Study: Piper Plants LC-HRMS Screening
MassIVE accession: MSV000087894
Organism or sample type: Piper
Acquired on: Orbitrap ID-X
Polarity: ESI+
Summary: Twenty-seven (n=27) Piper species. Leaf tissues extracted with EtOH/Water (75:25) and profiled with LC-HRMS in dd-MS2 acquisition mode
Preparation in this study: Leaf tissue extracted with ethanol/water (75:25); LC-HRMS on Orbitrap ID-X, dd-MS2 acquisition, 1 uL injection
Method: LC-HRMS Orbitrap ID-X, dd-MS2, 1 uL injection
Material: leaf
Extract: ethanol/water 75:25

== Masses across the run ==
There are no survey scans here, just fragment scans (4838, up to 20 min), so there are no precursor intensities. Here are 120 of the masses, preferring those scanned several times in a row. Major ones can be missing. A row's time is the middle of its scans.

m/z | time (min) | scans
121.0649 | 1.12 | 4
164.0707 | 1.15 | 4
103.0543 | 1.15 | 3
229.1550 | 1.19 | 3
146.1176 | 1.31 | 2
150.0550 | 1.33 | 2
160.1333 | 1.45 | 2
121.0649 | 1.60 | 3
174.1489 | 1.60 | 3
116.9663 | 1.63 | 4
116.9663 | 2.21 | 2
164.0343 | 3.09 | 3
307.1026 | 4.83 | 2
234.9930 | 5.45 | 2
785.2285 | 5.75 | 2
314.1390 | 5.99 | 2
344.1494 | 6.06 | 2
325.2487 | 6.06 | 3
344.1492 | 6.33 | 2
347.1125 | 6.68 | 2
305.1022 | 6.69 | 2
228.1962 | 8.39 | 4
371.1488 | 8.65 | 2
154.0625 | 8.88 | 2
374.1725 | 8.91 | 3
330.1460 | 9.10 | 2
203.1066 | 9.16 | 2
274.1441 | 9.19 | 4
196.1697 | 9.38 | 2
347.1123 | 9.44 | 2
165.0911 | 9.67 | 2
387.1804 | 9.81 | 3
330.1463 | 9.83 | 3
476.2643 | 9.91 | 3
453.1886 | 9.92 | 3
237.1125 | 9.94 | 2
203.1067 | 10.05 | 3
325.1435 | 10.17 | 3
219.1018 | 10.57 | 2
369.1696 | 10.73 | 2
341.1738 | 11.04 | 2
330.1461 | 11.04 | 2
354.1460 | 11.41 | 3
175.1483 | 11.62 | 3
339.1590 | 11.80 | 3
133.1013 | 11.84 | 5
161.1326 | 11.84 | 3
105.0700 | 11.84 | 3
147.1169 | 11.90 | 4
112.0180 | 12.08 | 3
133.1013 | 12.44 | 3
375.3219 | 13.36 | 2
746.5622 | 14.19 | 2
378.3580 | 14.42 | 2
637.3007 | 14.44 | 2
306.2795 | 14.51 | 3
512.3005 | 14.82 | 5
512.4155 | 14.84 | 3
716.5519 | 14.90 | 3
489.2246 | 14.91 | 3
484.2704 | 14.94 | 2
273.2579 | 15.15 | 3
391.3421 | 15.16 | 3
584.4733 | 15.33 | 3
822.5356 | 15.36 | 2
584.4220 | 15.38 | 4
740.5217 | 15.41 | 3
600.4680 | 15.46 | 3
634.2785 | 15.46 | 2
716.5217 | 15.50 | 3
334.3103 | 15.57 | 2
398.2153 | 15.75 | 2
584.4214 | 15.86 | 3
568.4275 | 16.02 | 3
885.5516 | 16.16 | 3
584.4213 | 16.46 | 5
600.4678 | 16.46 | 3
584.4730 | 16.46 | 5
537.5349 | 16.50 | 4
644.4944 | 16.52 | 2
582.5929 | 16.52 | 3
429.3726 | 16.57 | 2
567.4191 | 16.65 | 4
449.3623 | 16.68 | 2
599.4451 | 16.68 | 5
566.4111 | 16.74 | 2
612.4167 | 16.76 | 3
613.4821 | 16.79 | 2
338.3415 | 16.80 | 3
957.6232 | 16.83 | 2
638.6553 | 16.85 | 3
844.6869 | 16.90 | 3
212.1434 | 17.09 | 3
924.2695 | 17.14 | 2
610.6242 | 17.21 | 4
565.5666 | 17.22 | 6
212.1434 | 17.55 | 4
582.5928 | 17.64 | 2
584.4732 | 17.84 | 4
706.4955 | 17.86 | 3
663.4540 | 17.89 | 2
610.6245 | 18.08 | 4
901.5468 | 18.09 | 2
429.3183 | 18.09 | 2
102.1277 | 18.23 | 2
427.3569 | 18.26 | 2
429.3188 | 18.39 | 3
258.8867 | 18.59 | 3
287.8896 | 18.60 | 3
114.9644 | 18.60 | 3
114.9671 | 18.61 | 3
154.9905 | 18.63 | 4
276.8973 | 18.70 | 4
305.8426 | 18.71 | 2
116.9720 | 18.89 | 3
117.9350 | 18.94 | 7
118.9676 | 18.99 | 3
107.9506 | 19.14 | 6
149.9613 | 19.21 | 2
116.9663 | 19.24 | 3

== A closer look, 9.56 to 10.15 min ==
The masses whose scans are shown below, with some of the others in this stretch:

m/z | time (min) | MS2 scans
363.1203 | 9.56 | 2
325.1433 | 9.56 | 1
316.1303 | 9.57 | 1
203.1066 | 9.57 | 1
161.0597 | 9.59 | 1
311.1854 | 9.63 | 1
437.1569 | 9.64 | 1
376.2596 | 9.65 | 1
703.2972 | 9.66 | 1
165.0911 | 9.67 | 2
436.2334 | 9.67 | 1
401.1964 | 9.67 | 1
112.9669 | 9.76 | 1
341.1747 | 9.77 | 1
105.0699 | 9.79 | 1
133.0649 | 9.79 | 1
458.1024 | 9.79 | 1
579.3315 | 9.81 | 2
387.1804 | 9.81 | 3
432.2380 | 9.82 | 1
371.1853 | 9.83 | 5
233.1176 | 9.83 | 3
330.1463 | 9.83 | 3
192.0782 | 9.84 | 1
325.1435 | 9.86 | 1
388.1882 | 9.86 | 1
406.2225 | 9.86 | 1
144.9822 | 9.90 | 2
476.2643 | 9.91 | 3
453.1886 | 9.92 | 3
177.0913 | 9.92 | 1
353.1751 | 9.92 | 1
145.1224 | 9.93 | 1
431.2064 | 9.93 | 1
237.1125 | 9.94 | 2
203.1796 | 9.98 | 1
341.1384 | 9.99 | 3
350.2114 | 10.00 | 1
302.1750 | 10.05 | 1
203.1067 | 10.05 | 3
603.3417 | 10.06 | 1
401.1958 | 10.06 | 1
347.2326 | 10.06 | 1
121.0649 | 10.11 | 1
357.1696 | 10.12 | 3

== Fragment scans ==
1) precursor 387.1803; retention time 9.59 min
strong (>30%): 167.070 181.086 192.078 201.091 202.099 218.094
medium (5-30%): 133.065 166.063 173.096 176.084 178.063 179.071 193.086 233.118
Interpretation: Composition C22H27O6+; not identified further. (p = 1.00).
Peaks: 133.065: C9H9O+; 166.063: C9H10O3+•; 167.070: C9H11O3+; 173.096: C12H13O+; 176.084: C11H12O2+•; 178.063: C10H10O3+•; 179.071: C10H11O3+; 181.086: C10H13O3+; 192.078: C11H12O3+•; 193.086: C11H13O3+; 201.091: C13H13O2+; 202.099: C13H14O2+•; 218.094: C13H14O3+•; 233.118: C14H17O3+

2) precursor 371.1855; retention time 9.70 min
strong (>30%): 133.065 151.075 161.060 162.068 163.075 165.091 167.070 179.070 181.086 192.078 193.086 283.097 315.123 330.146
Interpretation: Composition C22H27O5+; not identified further. (p = 1.00).
Peaks: 133.065: C9H9O+; 151.075: C9H11O2+; 161.060: C10H9O2+; 162.068: C10H10O2+•; 163.075: C10H11O2+; 165.091: C10H13O2+; 167.070: C9H11O3+; 179.070: C10H11O3+; 181.086: C10H13O3+; 192.078: C11H12O3+•; 193.086: C11H13O3+; 283.097: C17H15O4+; 315.123: C18H19O5+; 330.146: C19H22O5+•

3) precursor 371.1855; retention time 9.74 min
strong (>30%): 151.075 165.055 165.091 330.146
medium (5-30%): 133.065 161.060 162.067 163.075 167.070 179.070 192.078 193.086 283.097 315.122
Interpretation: Composition C22H27O5+; not identified further. (p = 1.00).
Peaks: 133.065: C9H9O+; 151.075: C9H11O2+; 161.060: C10H9O2+; 162.067: C10H10O2+•; 163.075: C10H11O2+; 165.055: C9H9O3+; 165.091: C10H13O2+; 167.070: C9H11O3+; 179.070: C10H11O3+; 192.078: C11H12O3+•; 193.086: C11H13O3+; 283.097: C17H15O4+; 315.122: C18H19O5+; 330.146: C19H22O5+•

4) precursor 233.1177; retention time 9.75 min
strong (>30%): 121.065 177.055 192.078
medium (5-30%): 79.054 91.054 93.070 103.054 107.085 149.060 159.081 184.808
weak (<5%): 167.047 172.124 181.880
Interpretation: Composition C14H17O3+; not identified further. (p = 1.00).
Peaks: 79.054: C6H7+; 91.054: C7H7+; 93.070: C7H9+; 103.054: C8H7+; 107.085: C8H11+; 121.065: C8H9O+; 149.060: C9H9O2+; 159.081: C11H11O+; 177.055: C10H9O3+; 192.078: C11H12O3+•

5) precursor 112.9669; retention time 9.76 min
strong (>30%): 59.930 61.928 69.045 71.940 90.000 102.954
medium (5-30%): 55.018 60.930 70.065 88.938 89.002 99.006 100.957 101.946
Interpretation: Likely inorganic or metal-containing ion. (p = 0.80)

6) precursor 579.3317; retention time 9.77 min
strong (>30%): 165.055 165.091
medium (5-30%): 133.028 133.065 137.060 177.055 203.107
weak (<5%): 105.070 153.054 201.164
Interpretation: Candidate ion formulas, none certain: C35H47O7+ 0.84. If C35H47O7+: assigned ions: 203.107 C13H15O2+, 177.055 C10H9O3+, 165.091 C10H13O2+, 165.055 C9H9O3+, 153.054 C8H9O3+, 137.060 C8H9O2+, 133.065 C9H9O+, 133.028 C8H5O2+.

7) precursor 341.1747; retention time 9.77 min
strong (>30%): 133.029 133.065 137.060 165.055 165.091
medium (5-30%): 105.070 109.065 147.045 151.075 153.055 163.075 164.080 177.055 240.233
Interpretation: Likely formula C21H24O4 ([M+H]+, ion C21H25O4+). (p = 0.90).
Peaks: 105.070: C8H9+; 109.065: C7H9O+; 133.029: C8H5O2+; 133.065: C9H9O+; 137.060: C8H9O2+; 147.045: C9H7O2+; 151.075: C9H11O2+; 153.055: C8H9O3+; 163.075: C10H11O2+; 165.055: C9H9O3+; 165.091: C10H13O2+; 177.055: C10H9O3+

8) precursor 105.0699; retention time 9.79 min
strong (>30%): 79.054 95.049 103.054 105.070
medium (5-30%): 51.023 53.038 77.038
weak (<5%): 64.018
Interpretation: Composition C8H9+; not identified further.

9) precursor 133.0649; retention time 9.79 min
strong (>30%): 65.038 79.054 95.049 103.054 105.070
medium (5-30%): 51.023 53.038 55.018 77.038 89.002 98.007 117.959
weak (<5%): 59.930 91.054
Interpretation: Composition C9H9O+; not identified further. May be an in-source fragment. (p = 1.00).
Peaks: 51.023: C4H3+; 53.038: C4H5+; 55.018: C3H3O+; 65.038: C5H5+; 77.038: C6H5+; 79.054: C6H7+; 91.054: C7H7+; 95.049: C6H7O+; 103.054: C8H7+; 105.070: C8H9+

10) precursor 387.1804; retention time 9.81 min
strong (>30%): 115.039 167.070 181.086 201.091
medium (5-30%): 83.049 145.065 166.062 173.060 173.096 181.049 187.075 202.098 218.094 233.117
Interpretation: Composition C22H27O6+; not identified further. (p = 1.00).
Peaks: 83.049: C5H7O+; 115.039: C5H7O3+; 145.065: C10H9O+; 166.062: C9H10O3+•; 167.070: C9H11O3+; 173.060: C11H9O2+; 173.096: C12H13O+; 181.049: C9H9O4+; 181.086: C10H13O3+; 187.075: C12H11O2+; 201.091: C13H13O2+; 202.098: C13H14O2+•; 218.094: C13H14O3+•; 233.117: C14H17O3+

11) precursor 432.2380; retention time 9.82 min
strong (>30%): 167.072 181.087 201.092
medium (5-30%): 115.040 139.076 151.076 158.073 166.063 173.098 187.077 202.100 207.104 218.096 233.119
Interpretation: Ion formula probably C24H34NO6+. This ion alone may not settle the call.

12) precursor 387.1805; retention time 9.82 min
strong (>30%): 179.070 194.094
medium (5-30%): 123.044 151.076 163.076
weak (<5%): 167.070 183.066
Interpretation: Composition C22H27O6+; not identified further. (p = 0.97).
Peaks: 123.044: C7H7O2+; 151.076: C9H11O2+; 163.076: C10H11O2+; 179.070: C10H11O3+; 183.066: C9H11O4+; 194.094: C11H14O3+•

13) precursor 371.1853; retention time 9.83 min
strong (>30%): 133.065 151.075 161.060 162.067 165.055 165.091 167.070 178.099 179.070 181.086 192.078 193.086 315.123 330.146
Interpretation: Composition C22H27O5+; not identified further. (p = 1.00).
Peaks: 133.065: C9H9O+; 151.075: C9H11O2+; 161.060: C10H9O2+; 162.067: C10H10O2+•; 165.055: C9H9O3+; 165.091: C10H13O2+; 167.070: C9H11O3+; 178.099: C11H14O2+•; 179.070: C10H11O3+; 181.086: C10H13O3+; 192.078: C11H12O3+•; 193.086: C11H13O3+; 315.123: C18H19O5+; 330.146: C19H22O5+•

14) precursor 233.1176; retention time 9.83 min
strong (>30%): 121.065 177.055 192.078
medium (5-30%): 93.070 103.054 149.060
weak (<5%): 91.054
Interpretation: Composition C14H17O3+; not identified further. (p = 1.00).
Peaks: 93.070: C7H9+; 103.054: C8H7+; 121.065: C8H9O+; 149.060: C9H9O2+; 177.055: C10H9O3+; 192.078: C11H12O3+•

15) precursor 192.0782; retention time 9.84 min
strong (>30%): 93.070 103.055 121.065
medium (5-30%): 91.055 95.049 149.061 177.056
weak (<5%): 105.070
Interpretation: Low-mass fragments fit 103.055 C8H7+, 95.049 C6H7O+, 93.070 C7H9+, 91.055 C7H7+. Commonly read as 91.055 (benzyl or tropylium), though other structures fit.

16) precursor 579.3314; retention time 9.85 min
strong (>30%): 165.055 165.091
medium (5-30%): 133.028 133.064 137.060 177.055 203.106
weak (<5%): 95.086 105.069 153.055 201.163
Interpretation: Level 4: C35H47O7+.
Peaks: 105.069: C8H9+; 133.028: C8H5O2+; 133.064: C9H9O+; 137.060: C8H9O2+; 153.055: C8H9O3+; 165.055: C9H9O3+; 165.091: C10H13O2+; 177.055: C10H9O3+; 203.106: C13H15O2+

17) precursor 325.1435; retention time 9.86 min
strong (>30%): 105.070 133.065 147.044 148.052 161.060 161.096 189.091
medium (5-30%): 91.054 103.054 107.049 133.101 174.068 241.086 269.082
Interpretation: Composition C20H21O4+; not identified further. (p = 1.00).
Peaks: 91.054: C7H7+; 103.054: C8H7+; 105.070: C8H9+; 107.049: C7H7O+; 133.065: C9H9O+; 133.101: C10H13+; 147.044: C9H7O2+; 148.052: C9H8O2+•; 161.060: C10H9O2+; 161.096: C11H13O+; 174.068: C11H10O2+•; 189.091: C12H13O2+; 241.086: C15H13O3+

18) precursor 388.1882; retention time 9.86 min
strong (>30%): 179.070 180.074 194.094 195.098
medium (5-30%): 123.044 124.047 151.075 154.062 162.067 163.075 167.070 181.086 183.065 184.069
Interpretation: Low-mass fragments fit 151.075 C9H11O2+, 123.044 C7H7O2+.

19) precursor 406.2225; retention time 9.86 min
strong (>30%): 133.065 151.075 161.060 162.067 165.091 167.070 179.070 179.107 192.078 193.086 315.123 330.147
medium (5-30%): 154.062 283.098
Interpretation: [M+NH4]+ of C22H28O6; a weak lead is C=CCc1cc(OC)c(OC(C)C(O)c2ccc(OC)c(OC)c2)c(OC)c1 or something close to it. (p = 0.50).
Peaks: 133.065: C9H9O+; 151.075: C9H11O2+; 154.062: C8H10O3+•; 161.060: C10H9O2+; 162.067: C10H10O2+•; 165.091: C10H13O2+; 167.070: C9H11O3+; 179.070: C10H11O3+; 179.107: C11H15O2+; 192.078: C11H12O3+•; 193.086: C11H13O3+; 330.147: C19H22O5+•

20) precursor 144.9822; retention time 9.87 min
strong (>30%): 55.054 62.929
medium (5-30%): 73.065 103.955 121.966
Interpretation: Likely inorganic or metal-containing ion. A better scan would help confirm this. (p = 0.78)

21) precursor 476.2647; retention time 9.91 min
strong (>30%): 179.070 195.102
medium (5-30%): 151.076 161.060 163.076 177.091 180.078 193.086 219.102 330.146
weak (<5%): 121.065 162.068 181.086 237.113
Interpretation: Likely formula C26H34O7 ([M+NH4]+, ion C26H38NO7+). (p = 0.92).
Peaks: 151.076: C9H11O2+; 161.060: C10H9O2+; 163.076: C10H11O2+; 177.091: C11H13O2+; 179.070: C10H11O3+; 180.078: C10H12O3+•; 181.086: C10H13O3+; 193.086: C11H13O3+; 195.102: C11H15O3+; 219.102: C13H15O3+; 330.146: C19H22O5+•

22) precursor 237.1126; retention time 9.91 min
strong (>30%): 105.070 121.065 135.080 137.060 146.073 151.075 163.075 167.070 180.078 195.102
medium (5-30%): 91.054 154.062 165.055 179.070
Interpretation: Likely formula C13H16O4 ([M+H]+, ion C13H17O4+). (p = 0.98).
Peaks: 91.054: C7H7+; 105.070: C8H9+; 121.065: C8H9O+; 135.080: C9H11O+; 137.060: C8H9O2+; 146.073: C10H10O+•; 151.075: C9H11O2+; 154.062: C8H10O3+•; 163.075: C10H11O2+; 165.055: C9H9O3+; 167.070: C9H11O3+; 179.070: C10H11O3+; 180.078: C10H12O3+•; 195.102: C11H15O3+

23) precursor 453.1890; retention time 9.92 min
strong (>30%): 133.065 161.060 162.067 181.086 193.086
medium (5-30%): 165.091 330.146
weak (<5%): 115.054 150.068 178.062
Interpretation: Likely C=CCc1cc(OC)c(OC(C)C(OC(C)=O)c2ccc(OC)c(OC)c2)c(OC)c1 or a close isomer (C24H30O7, [M+Na]+). (p = 0.89).
Chance of each structure for C24H30O7 [M+Na]+: C=CCc1cc(OC)c(OC(C)C(OC(C)=O)c2ccc(OC)c(OC)c2)c(OC)c1, p=7%; C=CCc1ccc(OC)c(OC(C)C(OC(C)=O)c2ccc(OC)c(OC)c2)c1OC, p=6%; C=CCc1cc(OC)c(OC)cc1OC(C)C(OC(C)=O)c1ccc(OC)c(OC)c1, p=5%; other, p=82%
Peaks: 115.054: C9H7+; 133.065: C9H9O+; 161.060: C10H9O2+; 162.067: C10H10O2+•; 165.091: C10H13O2+; 181.086: C10H13O3+; 193.086: C11H13O3+

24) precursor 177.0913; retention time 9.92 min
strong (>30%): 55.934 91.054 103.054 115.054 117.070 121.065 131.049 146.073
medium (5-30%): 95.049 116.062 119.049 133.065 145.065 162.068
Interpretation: Composition C11H13O2+; not identified further. (p = 1.00).
Peaks: 91.054: C7H7+; 95.049: C6H7O+; 103.054: C8H7+; 115.054: C9H7+; 116.062: C9H8+•; 117.070: C9H9+; 119.049: C8H7O+; 121.065: C8H9O+; 131.049: C9H7O+; 133.065: C9H9O+; 145.065: C10H9O+; 146.073: C10H10O+•

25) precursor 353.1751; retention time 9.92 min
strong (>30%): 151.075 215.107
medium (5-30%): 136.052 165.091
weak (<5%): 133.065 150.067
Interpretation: Composition C22H25O4+; not identified further. (p = 0.99).
Peaks: 136.052: C8H8O2+•; 151.075: C9H11O2+; 165.091: C10H13O2+; 215.107: C14H15O2+

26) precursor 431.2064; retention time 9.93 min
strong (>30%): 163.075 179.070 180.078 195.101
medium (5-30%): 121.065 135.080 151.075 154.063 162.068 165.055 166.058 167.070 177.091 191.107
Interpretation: Comes out with scan 23, and together they fit one molecule, C24H30O7, as [M+Na]+ there and [M+H]+ here. The ion is then C24H31O7+.
Peaks: 121.065: C8H9O+; 135.080: C9H11O+; 151.075: C9H11O2+; 154.063: C8H10O3+•; 163.075: C10H11O2+; 165.055: C9H9O3+; 167.070: C9H11O3+; 177.091: C11H13O2+; 179.070: C10H11O3+; 180.078: C10H12O3+•; 191.107: C12H15O2+; 195.101: C11H15O3+

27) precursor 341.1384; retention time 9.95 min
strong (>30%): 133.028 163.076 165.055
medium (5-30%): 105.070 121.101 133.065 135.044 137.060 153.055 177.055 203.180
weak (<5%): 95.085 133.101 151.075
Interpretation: Composition C20H21O5+; not identified further. (p = 1.00).
Peaks: 105.070: C8H9+; 121.101: C9H13+; 133.028: C8H5O2+; 133.065: C9H9O+; 133.101: C10H13+; 135.044: C8H7O2+; 137.060: C8H9O2+; 153.055: C8H9O3+; 163.076: C10H11O2+; 165.055: C9H9O3+; 177.055: C10H9O3+

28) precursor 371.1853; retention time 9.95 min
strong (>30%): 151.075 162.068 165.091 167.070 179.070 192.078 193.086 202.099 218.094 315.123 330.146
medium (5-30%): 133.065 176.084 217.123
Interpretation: Composition C22H27O5+; not identified further. (p = 1.00).
Peaks: 133.065: C9H9O+; 151.075: C9H11O2+; 162.068: C10H10O2+•; 165.091: C10H13O2+; 167.070: C9H11O3+; 176.084: C11H12O2+•; 179.070: C10H11O3+; 192.078: C11H12O3+•; 193.086: C11H13O3+; 202.099: C13H14O2+•; 217.123: C14H17O2+; 218.094: C13H14O3+•; 315.123: C18H19O5+; 330.146: C19H22O5+•

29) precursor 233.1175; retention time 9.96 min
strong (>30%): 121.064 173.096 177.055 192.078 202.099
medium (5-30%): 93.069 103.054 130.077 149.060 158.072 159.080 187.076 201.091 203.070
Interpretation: Composition C14H17O3+; not identified further. (p = 1.00).
Peaks: 93.069: C7H9+; 103.054: C8H7+; 121.064: C8H9O+; 149.060: C9H9O2+; 158.072: C11H10O+•; 159.080: C11H11O+; 173.096: C12H13O+; 177.055: C10H9O3+; 187.076: C12H11O2+; 192.078: C11H12O3+•; 201.091: C13H13O2+; 202.099: C13H14O2+•; 203.070: C12H11O3+

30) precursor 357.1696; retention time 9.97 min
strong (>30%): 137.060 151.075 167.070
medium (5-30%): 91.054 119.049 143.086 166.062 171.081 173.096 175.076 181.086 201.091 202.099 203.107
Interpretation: Composition C21H25O5+; not identified further. (p = 1.00).
Peaks: 91.054: C7H7+; 119.049: C8H7O+; 137.060: C8H9O2+; 143.086: C11H11+; 151.075: C9H11O2+; 167.070: C9H11O3+; 171.081: C12H11O+; 173.096: C12H13O+; 175.076: C11H11O2+; 181.086: C10H13O3+; 201.091: C13H13O2+; 202.099: C13H14O2+•; 203.107: C13H15O2+

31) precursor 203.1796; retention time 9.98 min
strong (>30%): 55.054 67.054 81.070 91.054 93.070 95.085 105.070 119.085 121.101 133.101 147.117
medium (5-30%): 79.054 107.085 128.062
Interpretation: Composition C15H23+; not identified further. (p = 1.00).
Peaks: 55.054: C4H7+; 67.054: C5H7+; 79.054: C6H7+; 81.070: C6H9+; 91.054: C7H7+; 93.070: C7H9+; 95.085: C7H11+; 105.070: C8H9+; 107.085: C8H11+; 119.085: C9H11+; 121.101: C9H13+; 133.101: C10H13+; 147.117: C11H15+

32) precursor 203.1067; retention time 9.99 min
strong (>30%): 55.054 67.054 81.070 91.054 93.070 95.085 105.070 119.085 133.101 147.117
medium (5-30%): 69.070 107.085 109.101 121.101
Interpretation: Composition C13H15O2+; not identified further. May be an in-source fragment. (p = 0.99).
Peaks: 55.054: C4H7+; 67.054: C5H7+; 69.070: C5H9+; 81.070: C6H9+; 91.054: C7H7+; 93.070: C7H9+; 95.085: C7H11+; 105.070: C8H9+; 107.085: C8H11+; 119.085: C9H11+; 121.101: C9H13+; 133.101: C10H13+; 147.117: C11H15+

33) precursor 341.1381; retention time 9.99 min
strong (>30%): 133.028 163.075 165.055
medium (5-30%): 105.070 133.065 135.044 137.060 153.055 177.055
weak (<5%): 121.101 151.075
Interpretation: Composition C20H21O5+; not identified further. (p = 1.00).
Chance of each structure for C20H20O5 [M+H]+: Futoenone, COC1=CC23CC(CC(c4ccc5c(c4)OCO5)C2C)OC3=CC1=O, p=6%; Burchellin, C=CCC12C=C(OC)C(=O)C=C1OC(c1ccc3c(c1)OCO3)C2C, p=4%; C=CCC12C(=O)C=C(OC)C(=O)C1C(c1ccc3c(c1)OCO3)C2C, p=3%; other, p=87%
Peaks: 105.070: C8H9+; 133.028: C8H5O2+; 133.065: C9H9O+; 135.044: C8H7O2+; 137.060: C8H9O2+; 153.055: C8H9O3+; 163.075: C10H11O2+; 165.055: C9H9O3+; 177.055: C10H9O3+

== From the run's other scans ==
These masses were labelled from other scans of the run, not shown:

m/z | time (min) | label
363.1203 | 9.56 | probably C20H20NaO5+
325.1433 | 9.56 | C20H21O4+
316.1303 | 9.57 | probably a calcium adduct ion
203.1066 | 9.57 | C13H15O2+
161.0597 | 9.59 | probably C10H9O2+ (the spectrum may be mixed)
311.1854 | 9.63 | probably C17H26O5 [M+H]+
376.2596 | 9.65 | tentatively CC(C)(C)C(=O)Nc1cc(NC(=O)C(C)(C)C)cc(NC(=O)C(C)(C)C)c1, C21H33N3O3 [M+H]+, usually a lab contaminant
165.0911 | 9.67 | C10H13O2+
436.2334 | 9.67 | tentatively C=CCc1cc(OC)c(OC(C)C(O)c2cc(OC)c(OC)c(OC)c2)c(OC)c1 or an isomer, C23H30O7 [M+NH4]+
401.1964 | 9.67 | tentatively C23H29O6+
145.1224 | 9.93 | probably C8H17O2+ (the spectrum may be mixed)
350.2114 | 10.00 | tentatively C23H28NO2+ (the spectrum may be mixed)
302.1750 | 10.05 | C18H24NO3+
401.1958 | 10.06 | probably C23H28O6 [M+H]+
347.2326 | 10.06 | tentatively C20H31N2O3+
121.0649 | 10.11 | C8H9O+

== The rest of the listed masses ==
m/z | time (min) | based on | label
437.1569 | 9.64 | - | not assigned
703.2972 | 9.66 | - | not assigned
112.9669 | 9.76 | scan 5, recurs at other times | probably an inorganic or metal-containing ion (perhaps background, or a peak's tail)
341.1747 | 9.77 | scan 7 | probably C21H24O4 [M+H]+
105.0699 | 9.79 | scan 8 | probably C8H9+
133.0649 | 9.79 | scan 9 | C9H9O+
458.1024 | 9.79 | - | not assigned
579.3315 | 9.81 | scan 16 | C35H47O7+
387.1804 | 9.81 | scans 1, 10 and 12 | C22H27O6+
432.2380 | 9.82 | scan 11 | tentatively C24H34NO6+
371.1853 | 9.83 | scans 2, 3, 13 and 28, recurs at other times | C22H27O5+ (perhaps background, or a peak's tail)
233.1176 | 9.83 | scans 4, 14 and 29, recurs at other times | C14H17O3+ (perhaps background, or a peak's tail)
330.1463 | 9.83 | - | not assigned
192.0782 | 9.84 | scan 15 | not assigned
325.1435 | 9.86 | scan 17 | C20H21O4+
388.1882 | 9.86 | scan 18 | not assigned
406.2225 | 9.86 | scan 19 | tentatively C=CCc1cc(OC)c(OC(C)C(O)c2ccc(OC)c(OC)c2)c(OC)c1 or an isomer, C22H28O6 [M+NH4]+
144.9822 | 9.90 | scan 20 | probably an inorganic or metal-containing ion
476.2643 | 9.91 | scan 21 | probably C26H34O7 [M+NH4]+
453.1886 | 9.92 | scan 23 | likely C=CCc1cc(OC)c(OC(C)C(OC(C)=O)c2ccc(OC)c(OC)c2)c(OC)c1 or an isomer, C24H30O7 [M+Na]+
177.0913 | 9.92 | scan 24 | C11H13O2+
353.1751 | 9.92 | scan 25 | C22H25O4+
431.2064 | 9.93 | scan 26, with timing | probably [M+H]+ of the molecule that gives 453.1886 (C24H30O7)
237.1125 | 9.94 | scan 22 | probably C13H16O4 [M+H]+
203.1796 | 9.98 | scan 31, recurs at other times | C15H23+ (perhaps background, or a peak's tail)
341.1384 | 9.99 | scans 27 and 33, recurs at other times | C20H21O5+ (perhaps background, or a peak's tail)
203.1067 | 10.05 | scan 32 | C13H15O2+
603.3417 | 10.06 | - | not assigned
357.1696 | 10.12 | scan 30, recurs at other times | C21H25O5+ (perhaps background, or a peak's tail)

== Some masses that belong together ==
- At 9.92 min, 2 masses probably come from one molecule, likely C=CCc1cc(OC)c(OC(C)C(OC(C)=O)c2ccc(OC)c(OC)c2)c(OC)c1 or an isomer (C24H30O7): 453.1886 [M+Na]+ and 431.2064 [M+H]+.